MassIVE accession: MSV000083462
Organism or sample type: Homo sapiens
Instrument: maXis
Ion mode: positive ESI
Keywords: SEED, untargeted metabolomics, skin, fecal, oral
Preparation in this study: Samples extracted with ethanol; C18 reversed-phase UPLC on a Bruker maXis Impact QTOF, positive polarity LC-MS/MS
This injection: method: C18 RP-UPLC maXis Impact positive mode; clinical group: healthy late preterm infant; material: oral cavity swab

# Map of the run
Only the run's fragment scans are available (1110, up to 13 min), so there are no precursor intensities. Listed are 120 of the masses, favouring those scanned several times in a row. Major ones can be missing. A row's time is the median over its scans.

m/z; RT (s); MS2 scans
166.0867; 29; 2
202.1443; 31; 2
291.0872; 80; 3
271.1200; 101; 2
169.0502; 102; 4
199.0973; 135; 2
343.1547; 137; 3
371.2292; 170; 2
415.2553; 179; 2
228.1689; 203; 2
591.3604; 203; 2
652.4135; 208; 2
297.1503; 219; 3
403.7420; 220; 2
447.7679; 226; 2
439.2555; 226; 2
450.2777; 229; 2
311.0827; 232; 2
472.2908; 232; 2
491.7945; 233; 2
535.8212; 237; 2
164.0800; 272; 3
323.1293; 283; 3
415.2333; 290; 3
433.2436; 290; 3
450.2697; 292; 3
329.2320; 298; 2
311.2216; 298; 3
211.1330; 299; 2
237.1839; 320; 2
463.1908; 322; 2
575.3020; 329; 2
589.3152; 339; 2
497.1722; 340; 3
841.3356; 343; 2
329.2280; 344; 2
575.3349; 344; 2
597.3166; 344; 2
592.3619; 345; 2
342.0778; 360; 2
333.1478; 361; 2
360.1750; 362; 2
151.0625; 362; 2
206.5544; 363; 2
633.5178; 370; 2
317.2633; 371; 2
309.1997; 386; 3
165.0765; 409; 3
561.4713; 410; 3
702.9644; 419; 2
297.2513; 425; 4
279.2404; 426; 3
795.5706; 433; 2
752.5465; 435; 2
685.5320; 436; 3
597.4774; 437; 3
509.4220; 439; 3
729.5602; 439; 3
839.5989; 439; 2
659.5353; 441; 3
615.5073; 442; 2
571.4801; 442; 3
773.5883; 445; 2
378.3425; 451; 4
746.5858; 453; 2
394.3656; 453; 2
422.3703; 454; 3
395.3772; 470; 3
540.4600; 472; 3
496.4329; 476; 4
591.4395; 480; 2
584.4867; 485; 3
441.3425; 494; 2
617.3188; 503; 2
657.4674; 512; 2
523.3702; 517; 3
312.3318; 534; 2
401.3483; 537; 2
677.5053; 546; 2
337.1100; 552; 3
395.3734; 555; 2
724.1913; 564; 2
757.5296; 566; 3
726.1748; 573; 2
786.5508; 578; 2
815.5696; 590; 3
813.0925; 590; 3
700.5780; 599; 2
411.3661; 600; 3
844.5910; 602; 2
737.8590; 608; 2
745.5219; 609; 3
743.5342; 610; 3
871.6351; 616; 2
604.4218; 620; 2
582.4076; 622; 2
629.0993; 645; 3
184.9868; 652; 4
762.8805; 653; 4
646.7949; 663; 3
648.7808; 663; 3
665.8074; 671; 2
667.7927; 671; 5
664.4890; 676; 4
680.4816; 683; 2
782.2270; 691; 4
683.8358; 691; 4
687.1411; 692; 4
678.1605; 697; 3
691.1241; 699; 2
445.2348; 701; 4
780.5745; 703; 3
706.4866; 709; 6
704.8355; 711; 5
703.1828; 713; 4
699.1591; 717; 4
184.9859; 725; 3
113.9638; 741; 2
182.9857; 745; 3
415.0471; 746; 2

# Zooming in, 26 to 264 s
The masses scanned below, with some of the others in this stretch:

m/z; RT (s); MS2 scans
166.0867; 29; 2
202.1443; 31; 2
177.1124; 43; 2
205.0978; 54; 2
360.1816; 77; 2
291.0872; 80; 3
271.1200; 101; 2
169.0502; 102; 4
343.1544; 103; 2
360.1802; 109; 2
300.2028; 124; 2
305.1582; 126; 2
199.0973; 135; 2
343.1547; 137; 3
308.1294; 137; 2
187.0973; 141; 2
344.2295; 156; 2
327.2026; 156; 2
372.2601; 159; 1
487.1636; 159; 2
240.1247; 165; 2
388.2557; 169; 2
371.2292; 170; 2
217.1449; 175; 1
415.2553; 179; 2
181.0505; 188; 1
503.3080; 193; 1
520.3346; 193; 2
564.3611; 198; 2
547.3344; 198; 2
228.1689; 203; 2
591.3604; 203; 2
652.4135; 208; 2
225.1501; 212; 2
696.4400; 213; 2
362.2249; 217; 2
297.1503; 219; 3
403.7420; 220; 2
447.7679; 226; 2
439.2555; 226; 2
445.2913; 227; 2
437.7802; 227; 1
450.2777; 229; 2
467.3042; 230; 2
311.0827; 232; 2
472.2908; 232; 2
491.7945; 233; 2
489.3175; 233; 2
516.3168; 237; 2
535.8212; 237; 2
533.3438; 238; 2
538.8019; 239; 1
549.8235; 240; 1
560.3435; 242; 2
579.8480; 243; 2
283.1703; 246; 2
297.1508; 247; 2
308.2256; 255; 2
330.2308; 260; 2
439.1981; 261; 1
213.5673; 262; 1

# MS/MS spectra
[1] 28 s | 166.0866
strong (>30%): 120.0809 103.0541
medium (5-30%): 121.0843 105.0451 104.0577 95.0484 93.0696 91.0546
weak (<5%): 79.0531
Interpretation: Level 2: Phenylalanine | C9H11NO2 | [M+H]+ | NC(Cc1ccccc1)C(=O)O

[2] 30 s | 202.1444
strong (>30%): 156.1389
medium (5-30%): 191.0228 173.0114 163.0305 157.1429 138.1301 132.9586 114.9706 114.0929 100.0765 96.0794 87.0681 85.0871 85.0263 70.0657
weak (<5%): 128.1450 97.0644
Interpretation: Likely formula C10H19NO3 ([M+H]+, ion C10H20NO3+). This scan alone may not settle the call.
Structure candidates for C10H19NO3 [M+H]+, most likely first:
CC(=O)C(C)NC(CC(C)C)C(=O)O (in silico) (0.07)
CCC(C)C(NC(C)C(C)=O)C(=O)O (in silico) (0.06)
something else (0.87)

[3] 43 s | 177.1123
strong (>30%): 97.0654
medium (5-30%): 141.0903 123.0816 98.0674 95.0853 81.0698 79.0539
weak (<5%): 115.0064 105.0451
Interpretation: Assigned product ions: 97.0654 C6H9O+, 81.0698 C6H9+. Likely formula C8H16O4 ([M+H]+, ion C8H17O4+).
Structure candidates for C8H16O4 [M+H]+, most likely first:
CC(O)C1(O)CCC(O)OC1C (in silico) (0.14)
2,4,6-trimethyloxane-3,4,5-triol, CC1OC(C)C(O)C(C)(O)C1O (0.10)
something else (0.76)

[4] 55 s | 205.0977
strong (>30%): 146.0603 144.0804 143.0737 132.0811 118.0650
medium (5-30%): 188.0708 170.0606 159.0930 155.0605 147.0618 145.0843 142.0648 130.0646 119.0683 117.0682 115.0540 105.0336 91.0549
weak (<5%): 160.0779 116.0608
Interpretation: C11H12N2O2, seen as [M+H]+. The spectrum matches Tryptophan, NC(Cc1c[nH]c2ccccc12)C(=O)O (MSI level 2).

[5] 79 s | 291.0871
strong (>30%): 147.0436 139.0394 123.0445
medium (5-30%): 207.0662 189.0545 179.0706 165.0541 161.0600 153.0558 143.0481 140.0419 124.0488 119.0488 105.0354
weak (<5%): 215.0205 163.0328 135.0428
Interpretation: epicatechin, C15H14O6, [M+H]+, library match (level 2). SMILES Oc1cc(O)c2c(c1)OC(c1ccc(O)c(O)c1)C(O)C2 The spectrum does not separate it from 3`,4,4`,5,7-Pentahydroxyflavan (Oc1cc(O)c2c(c1)OC(c1ccc(O)c(O)c1)CC2O).

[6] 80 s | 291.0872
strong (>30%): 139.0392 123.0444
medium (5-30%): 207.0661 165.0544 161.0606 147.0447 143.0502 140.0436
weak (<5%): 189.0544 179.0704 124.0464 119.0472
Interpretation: C15H14O6, seen as [M+H]+. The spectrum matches epicatechin, Oc1cc(O)c2c(c1)OC(c1ccc(O)c(O)c1)C(O)C2 (MSI level 2). The spectrum does not separate it from 3`,4,4`,5,7-Pentahydroxyflavan (Oc1cc(O)c2c(c1)OC(c1ccc(O)c(O)c1)CC2O).

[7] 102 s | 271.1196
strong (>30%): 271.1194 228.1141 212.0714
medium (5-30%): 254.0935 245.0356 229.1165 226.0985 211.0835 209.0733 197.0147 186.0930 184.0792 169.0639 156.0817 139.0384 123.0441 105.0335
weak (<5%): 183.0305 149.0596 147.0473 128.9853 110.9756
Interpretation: Peaks explained: 254.0935 C14H12N3O2+, 228.1141 C13H14N3O+, 226.0985 C13H12N3O+, 212.0714 C13H10NO2+. Likely formula C14H14N4O2 ([M+H]+, ion C14H15N4O2+).

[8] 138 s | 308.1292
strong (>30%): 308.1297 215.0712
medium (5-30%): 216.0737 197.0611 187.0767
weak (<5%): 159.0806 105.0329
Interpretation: Level 4: C19H18NO3+.

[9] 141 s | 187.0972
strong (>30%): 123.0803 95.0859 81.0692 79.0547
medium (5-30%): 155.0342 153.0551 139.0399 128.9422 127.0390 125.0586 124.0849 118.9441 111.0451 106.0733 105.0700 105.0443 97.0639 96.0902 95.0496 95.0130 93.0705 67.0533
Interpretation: Fragments: 153.0551 C8H9O3+, 123.0803 C8H11O+, 105.0700 C8H9+, 95.0859 C7H11+, 81.0692 C6H9+, 79.0547 C6H7+. Likely formula C9H14O4 ([M+H]+, ion C9H15O4+).

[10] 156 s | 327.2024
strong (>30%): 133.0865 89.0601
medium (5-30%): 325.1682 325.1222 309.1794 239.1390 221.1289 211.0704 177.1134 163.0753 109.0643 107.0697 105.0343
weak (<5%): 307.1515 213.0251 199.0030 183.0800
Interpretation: C14H30O8, seen as [M+H]+; assigned to heptaethylene glycol, OCCOCCOCCOCCOCCOCCOCCO.
Structure candidates for C14H30O8 [M+H]+, most likely first:
heptaethylene glycol, OCCOCCOCCOCCOCCOCCOCCO (0.95)
something else (0.05)

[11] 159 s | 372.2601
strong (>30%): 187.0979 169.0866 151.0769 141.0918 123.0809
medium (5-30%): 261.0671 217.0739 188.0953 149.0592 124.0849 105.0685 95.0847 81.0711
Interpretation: Likely formula C16H34O8 ([M+NH4]+, ion C16H38NO8+). This scan alone may not settle the call.
Structure candidates for C16H34O8 [M+NH4]+, most likely first:
CCOCCOCCOCCOCCOCCOCCOCCO (0.16)
something else (0.84)

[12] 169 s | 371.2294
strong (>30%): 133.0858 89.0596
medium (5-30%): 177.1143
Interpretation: Fragment formulas: 133.0858 C6H13O3+, 89.0596 C4H9O2+. C16H34O9, seen as [M+H]+; assigned to Octaethylene glycol, OCCOCCOCCOCCOCCOCCOCCOCCO.
Structure candidates for C16H34O9 [M+H]+, most likely first:
Octaethylene glycol, OCCOCCOCCOCCOCCOCCOCCOCCO (0.92)
something else (0.08)

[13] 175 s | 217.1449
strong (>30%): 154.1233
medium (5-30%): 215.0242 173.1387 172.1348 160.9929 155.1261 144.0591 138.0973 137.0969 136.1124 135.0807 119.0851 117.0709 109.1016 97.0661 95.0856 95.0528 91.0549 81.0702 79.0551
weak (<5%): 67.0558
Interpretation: Small ions: 154.1233 C9H16NO+, 136.1124 C9H14N+, 109.1016 C8H13+, 95.0856 C7H11+, 81.0702 C6H9+.

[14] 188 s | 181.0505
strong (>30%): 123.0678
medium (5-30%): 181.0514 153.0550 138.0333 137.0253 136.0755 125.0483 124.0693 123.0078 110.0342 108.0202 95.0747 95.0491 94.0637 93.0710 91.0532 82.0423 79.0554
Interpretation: Assigned ions: 153.0550 C8H9O3+, 95.0491 C6H7O+, 93.0710 C7H9+, 79.0554 C6H7+. Ion formula probably C9H9O4+. Some main peaks are unassigned, so the spectrum may be mixed.

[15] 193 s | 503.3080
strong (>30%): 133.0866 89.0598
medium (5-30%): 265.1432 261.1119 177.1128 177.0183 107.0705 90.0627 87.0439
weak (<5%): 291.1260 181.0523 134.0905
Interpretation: Fragment formulas: 177.1128 C8H17O4+, 133.0866 C6H13O3+, 89.0598 C4H9O2+. [M+H]+, C22H46O12, OCCOCCOCCOCCOCCOCCOCCOCCOCCOCCOCCO, undecaethylene glycol [level 2]

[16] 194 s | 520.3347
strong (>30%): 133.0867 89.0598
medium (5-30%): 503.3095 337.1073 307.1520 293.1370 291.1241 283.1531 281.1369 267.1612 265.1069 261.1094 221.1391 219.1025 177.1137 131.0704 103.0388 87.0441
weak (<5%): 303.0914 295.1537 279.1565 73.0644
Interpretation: Comes out with scan 15, and together they fit one molecule, C22H46O12, as [M+H]+ there and [M+NH4]+ here. C22H46O12, seen as [M+NH4]+; assigned to undecaethylene glycol, OCCOCCOCCOCCOCCOCCOCCOCCOCCOCCOCCO.
Structure candidates for C22H46O12 [M+NH4]+, most likely first:
undecaethylene glycol, OCCOCCOCCOCCOCCOCCOCCOCCOCCOCCOCCO (0.92)
something else (0.08)

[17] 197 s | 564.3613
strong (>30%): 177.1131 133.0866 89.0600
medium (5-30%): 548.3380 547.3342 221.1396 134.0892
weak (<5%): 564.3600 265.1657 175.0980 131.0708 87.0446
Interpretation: dodecaethylene glycol, C24H50O13, [M+NH4]+, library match (level 2). SMILES OCCOCCOCCOCCOCCOCCOCCOCCOCCOCCOCCOCCO

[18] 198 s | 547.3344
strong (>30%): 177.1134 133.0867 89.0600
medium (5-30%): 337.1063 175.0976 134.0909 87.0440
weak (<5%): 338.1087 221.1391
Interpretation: Appears at about the same time as scan 17, and together they fit one molecule, C24H50O13, as [M+NH4]+ there and [M+H]+ here. Fragments: 133.0867 C6H13O3+, 89.0600 C4H9O2+. Likely dodecaethylene glycol, OCCOCCOCCOCCOCCOCCOCCOCCOCCOCCOCCOCCO (C24H50O13, [M+H]+).
Structure candidates for C24H50O13 [M+H]+, most likely first:
dodecaethylene glycol, OCCOCCOCCOCCOCCOCCOCCOCCOCCOCCOCCOCCO (0.78)
something else (0.22)

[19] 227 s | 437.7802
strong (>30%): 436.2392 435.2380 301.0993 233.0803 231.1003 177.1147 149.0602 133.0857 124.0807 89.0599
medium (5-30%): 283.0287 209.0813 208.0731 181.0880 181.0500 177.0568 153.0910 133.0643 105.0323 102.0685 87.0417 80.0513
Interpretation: Small ions: 89.0599 C4H9O2+. Often a marker: 89.0599 (polyethylene glycol unit); isomers are possible.

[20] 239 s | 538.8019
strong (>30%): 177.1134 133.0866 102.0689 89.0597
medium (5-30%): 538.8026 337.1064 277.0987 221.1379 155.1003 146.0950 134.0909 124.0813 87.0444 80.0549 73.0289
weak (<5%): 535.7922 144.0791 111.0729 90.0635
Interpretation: Small ions: 133.0866 C6H13O3+, 89.0597 C4H9O2+, 87.0444 C4H7O2+, 73.0289 C3H5O2+. Often a marker: 133.0866 (polyethylene glycol unit), 89.0597 (polyethylene glycol unit); isomers are possible.

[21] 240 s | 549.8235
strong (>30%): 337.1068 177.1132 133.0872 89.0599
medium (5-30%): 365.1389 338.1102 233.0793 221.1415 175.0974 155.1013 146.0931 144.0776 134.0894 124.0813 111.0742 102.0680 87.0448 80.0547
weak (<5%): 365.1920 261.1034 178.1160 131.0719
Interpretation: Small ions: 133.0872 C6H13O3+, 89.0599 C4H9O2+, 87.0448 C4H7O2+. Often a marker: 133.0872 (polyethylene glycol unit), 89.0599 (polyethylene glycol unit); isomers are possible.

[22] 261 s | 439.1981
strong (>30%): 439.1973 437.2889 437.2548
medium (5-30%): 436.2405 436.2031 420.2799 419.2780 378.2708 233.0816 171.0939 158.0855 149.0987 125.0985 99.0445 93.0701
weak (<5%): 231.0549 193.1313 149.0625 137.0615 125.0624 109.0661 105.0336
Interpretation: Small ions: 99.0445 C5H7O2+, 93.0701 C7H9+.

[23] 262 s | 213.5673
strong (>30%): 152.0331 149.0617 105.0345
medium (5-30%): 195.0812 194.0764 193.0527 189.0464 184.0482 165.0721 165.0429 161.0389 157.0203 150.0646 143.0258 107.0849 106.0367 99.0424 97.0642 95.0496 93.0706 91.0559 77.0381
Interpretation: Not annotated.

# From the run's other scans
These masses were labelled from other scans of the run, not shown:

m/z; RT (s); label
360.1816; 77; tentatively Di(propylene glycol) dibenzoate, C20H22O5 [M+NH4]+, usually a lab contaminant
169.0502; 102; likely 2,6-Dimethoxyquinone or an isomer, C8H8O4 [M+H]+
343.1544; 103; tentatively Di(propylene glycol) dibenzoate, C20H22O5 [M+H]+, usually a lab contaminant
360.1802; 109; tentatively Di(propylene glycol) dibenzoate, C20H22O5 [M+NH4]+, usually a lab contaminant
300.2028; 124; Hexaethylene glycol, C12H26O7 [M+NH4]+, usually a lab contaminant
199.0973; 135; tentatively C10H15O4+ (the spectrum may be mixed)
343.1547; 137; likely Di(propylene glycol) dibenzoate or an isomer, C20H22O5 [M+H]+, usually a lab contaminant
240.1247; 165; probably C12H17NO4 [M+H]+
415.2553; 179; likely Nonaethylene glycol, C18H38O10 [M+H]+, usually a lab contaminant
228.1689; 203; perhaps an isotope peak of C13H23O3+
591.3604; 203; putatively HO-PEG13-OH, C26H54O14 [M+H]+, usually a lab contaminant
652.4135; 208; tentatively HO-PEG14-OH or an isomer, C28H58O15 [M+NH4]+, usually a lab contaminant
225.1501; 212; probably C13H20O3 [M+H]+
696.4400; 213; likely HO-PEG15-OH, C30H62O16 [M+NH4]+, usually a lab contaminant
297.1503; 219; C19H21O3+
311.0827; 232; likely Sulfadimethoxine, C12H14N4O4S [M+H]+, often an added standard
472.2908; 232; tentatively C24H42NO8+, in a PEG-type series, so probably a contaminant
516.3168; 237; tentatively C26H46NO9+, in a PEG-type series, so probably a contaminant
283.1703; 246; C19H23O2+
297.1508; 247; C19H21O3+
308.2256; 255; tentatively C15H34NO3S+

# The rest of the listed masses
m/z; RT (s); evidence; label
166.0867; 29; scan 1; putatively Phenylalanine, C9H11NO2 [M+H]+
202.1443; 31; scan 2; probably C10H19NO3 [M+H]+
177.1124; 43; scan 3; probably C8H16O4 [M+H]+
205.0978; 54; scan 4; putatively Tryptophan, C11H12N2O2 [M+H]+
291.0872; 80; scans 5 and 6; putatively epicatechin or an isomer, C15H14O6 [M+H]+
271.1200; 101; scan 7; probably C14H14N4O2 [M+H]+
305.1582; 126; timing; probably [M+Na]+ of the molecule that gives 300.2028 (Hexaethylene glycol), usually a lab contaminant
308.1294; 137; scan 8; C19H18NO3+
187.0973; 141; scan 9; probably C9H14O4 [M+H]+
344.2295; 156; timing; probably [M+NH4]+ of the molecule that gives 327.2026 (heptaethylene glycol), usually a lab contaminant
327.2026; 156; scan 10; heptaethylene glycol, C14H30O8 [M+H]+, usually a lab contaminant
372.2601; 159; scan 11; probably C16H34O8 [M+NH4]+
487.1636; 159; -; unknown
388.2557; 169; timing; probably [M+NH4]+ of the molecule that gives 371.2292 (Octaethylene glycol), usually a lab contaminant
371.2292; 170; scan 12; Octaethylene glycol, C16H34O9 [M+H]+, usually a lab contaminant
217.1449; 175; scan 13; unknown
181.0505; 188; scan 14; tentatively C9H9O4+ (the spectrum may be mixed)
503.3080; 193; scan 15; putatively undecaethylene glycol, C22H46O12 [M+H]+, usually a lab contaminant
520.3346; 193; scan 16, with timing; probably [M+NH4]+ of the molecule that gives 503.3080 (putatively undecaethylene glycol), usually a lab contaminant
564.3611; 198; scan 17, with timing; probably [M+NH4]+ of the molecule that gives 547.3344 (likely dodecaethylene glycol), usually a lab contaminant
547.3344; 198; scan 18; likely dodecaethylene glycol, C24H50O13 [M+H]+, usually a lab contaminant
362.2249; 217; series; likely a PEG-type polymer or detergent, one of a series with steps of C2H4O
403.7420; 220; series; likely a PEG-type polymer or detergent, one of a series with steps of C2H4O
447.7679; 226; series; likely a PEG-type polymer or detergent, one of a series with steps of C2H4O
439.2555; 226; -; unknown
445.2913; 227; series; likely a PEG-type polymer or detergent, one of a series with steps of C2H4O
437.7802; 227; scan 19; unknown
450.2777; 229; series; likely a PEG-type polymer or detergent, one of a series with steps of C2H4O
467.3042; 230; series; likely a PEG-type polymer or detergent, one of a series with steps of C2H4O
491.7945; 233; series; likely a PEG-type polymer or detergent, one of a series with steps of C2H4O
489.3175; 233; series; likely a PEG-type polymer or detergent, one of a series with steps of C2H4O
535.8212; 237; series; likely a PEG-type polymer or detergent, one of a series with steps of C2H4O
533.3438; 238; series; likely a PEG-type polymer or detergent, one of a series with steps of C2H4O
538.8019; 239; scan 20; unknown
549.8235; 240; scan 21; unknown
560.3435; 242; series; likely a PEG-type polymer or detergent, one of a series with steps of C2H4O
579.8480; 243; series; likely a PEG-type polymer or detergent, one of a series with steps of C2H4O
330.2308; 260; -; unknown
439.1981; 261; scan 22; unknown
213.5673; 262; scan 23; unknown

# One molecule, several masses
- At 124 s, 2 masses probably come from one molecule, Hexaethylene glycol (C12H26O7), usually a lab contaminant: 300.2028 [M+NH4]+ and 305.1582 [M+Na]+.
- At 156 s, 2 masses probably come from one molecule, heptaethylene glycol (C14H30O8), usually a lab contaminant: 327.2026 [M+H]+ and 344.2295 [M+NH4]+.
- At 170 s, 2 masses probably come from one molecule, Octaethylene glycol (C16H34O9), usually a lab contaminant: 371.2292 [M+H]+ and 388.2557 [M+NH4]+.
- At 193 s, 2 masses probably come from one molecule, putatively undecaethylene glycol (C22H46O12), usually a lab contaminant: 503.3080 [M+H]+ and 520.3346 [M+NH4]+.
- At 198 s, 2 masses probably come from one molecule, likely dodecaethylene glycol (C24H50O13), usually a lab contaminant: 547.3344 [M+H]+ and 564.3611 [M+NH4]+.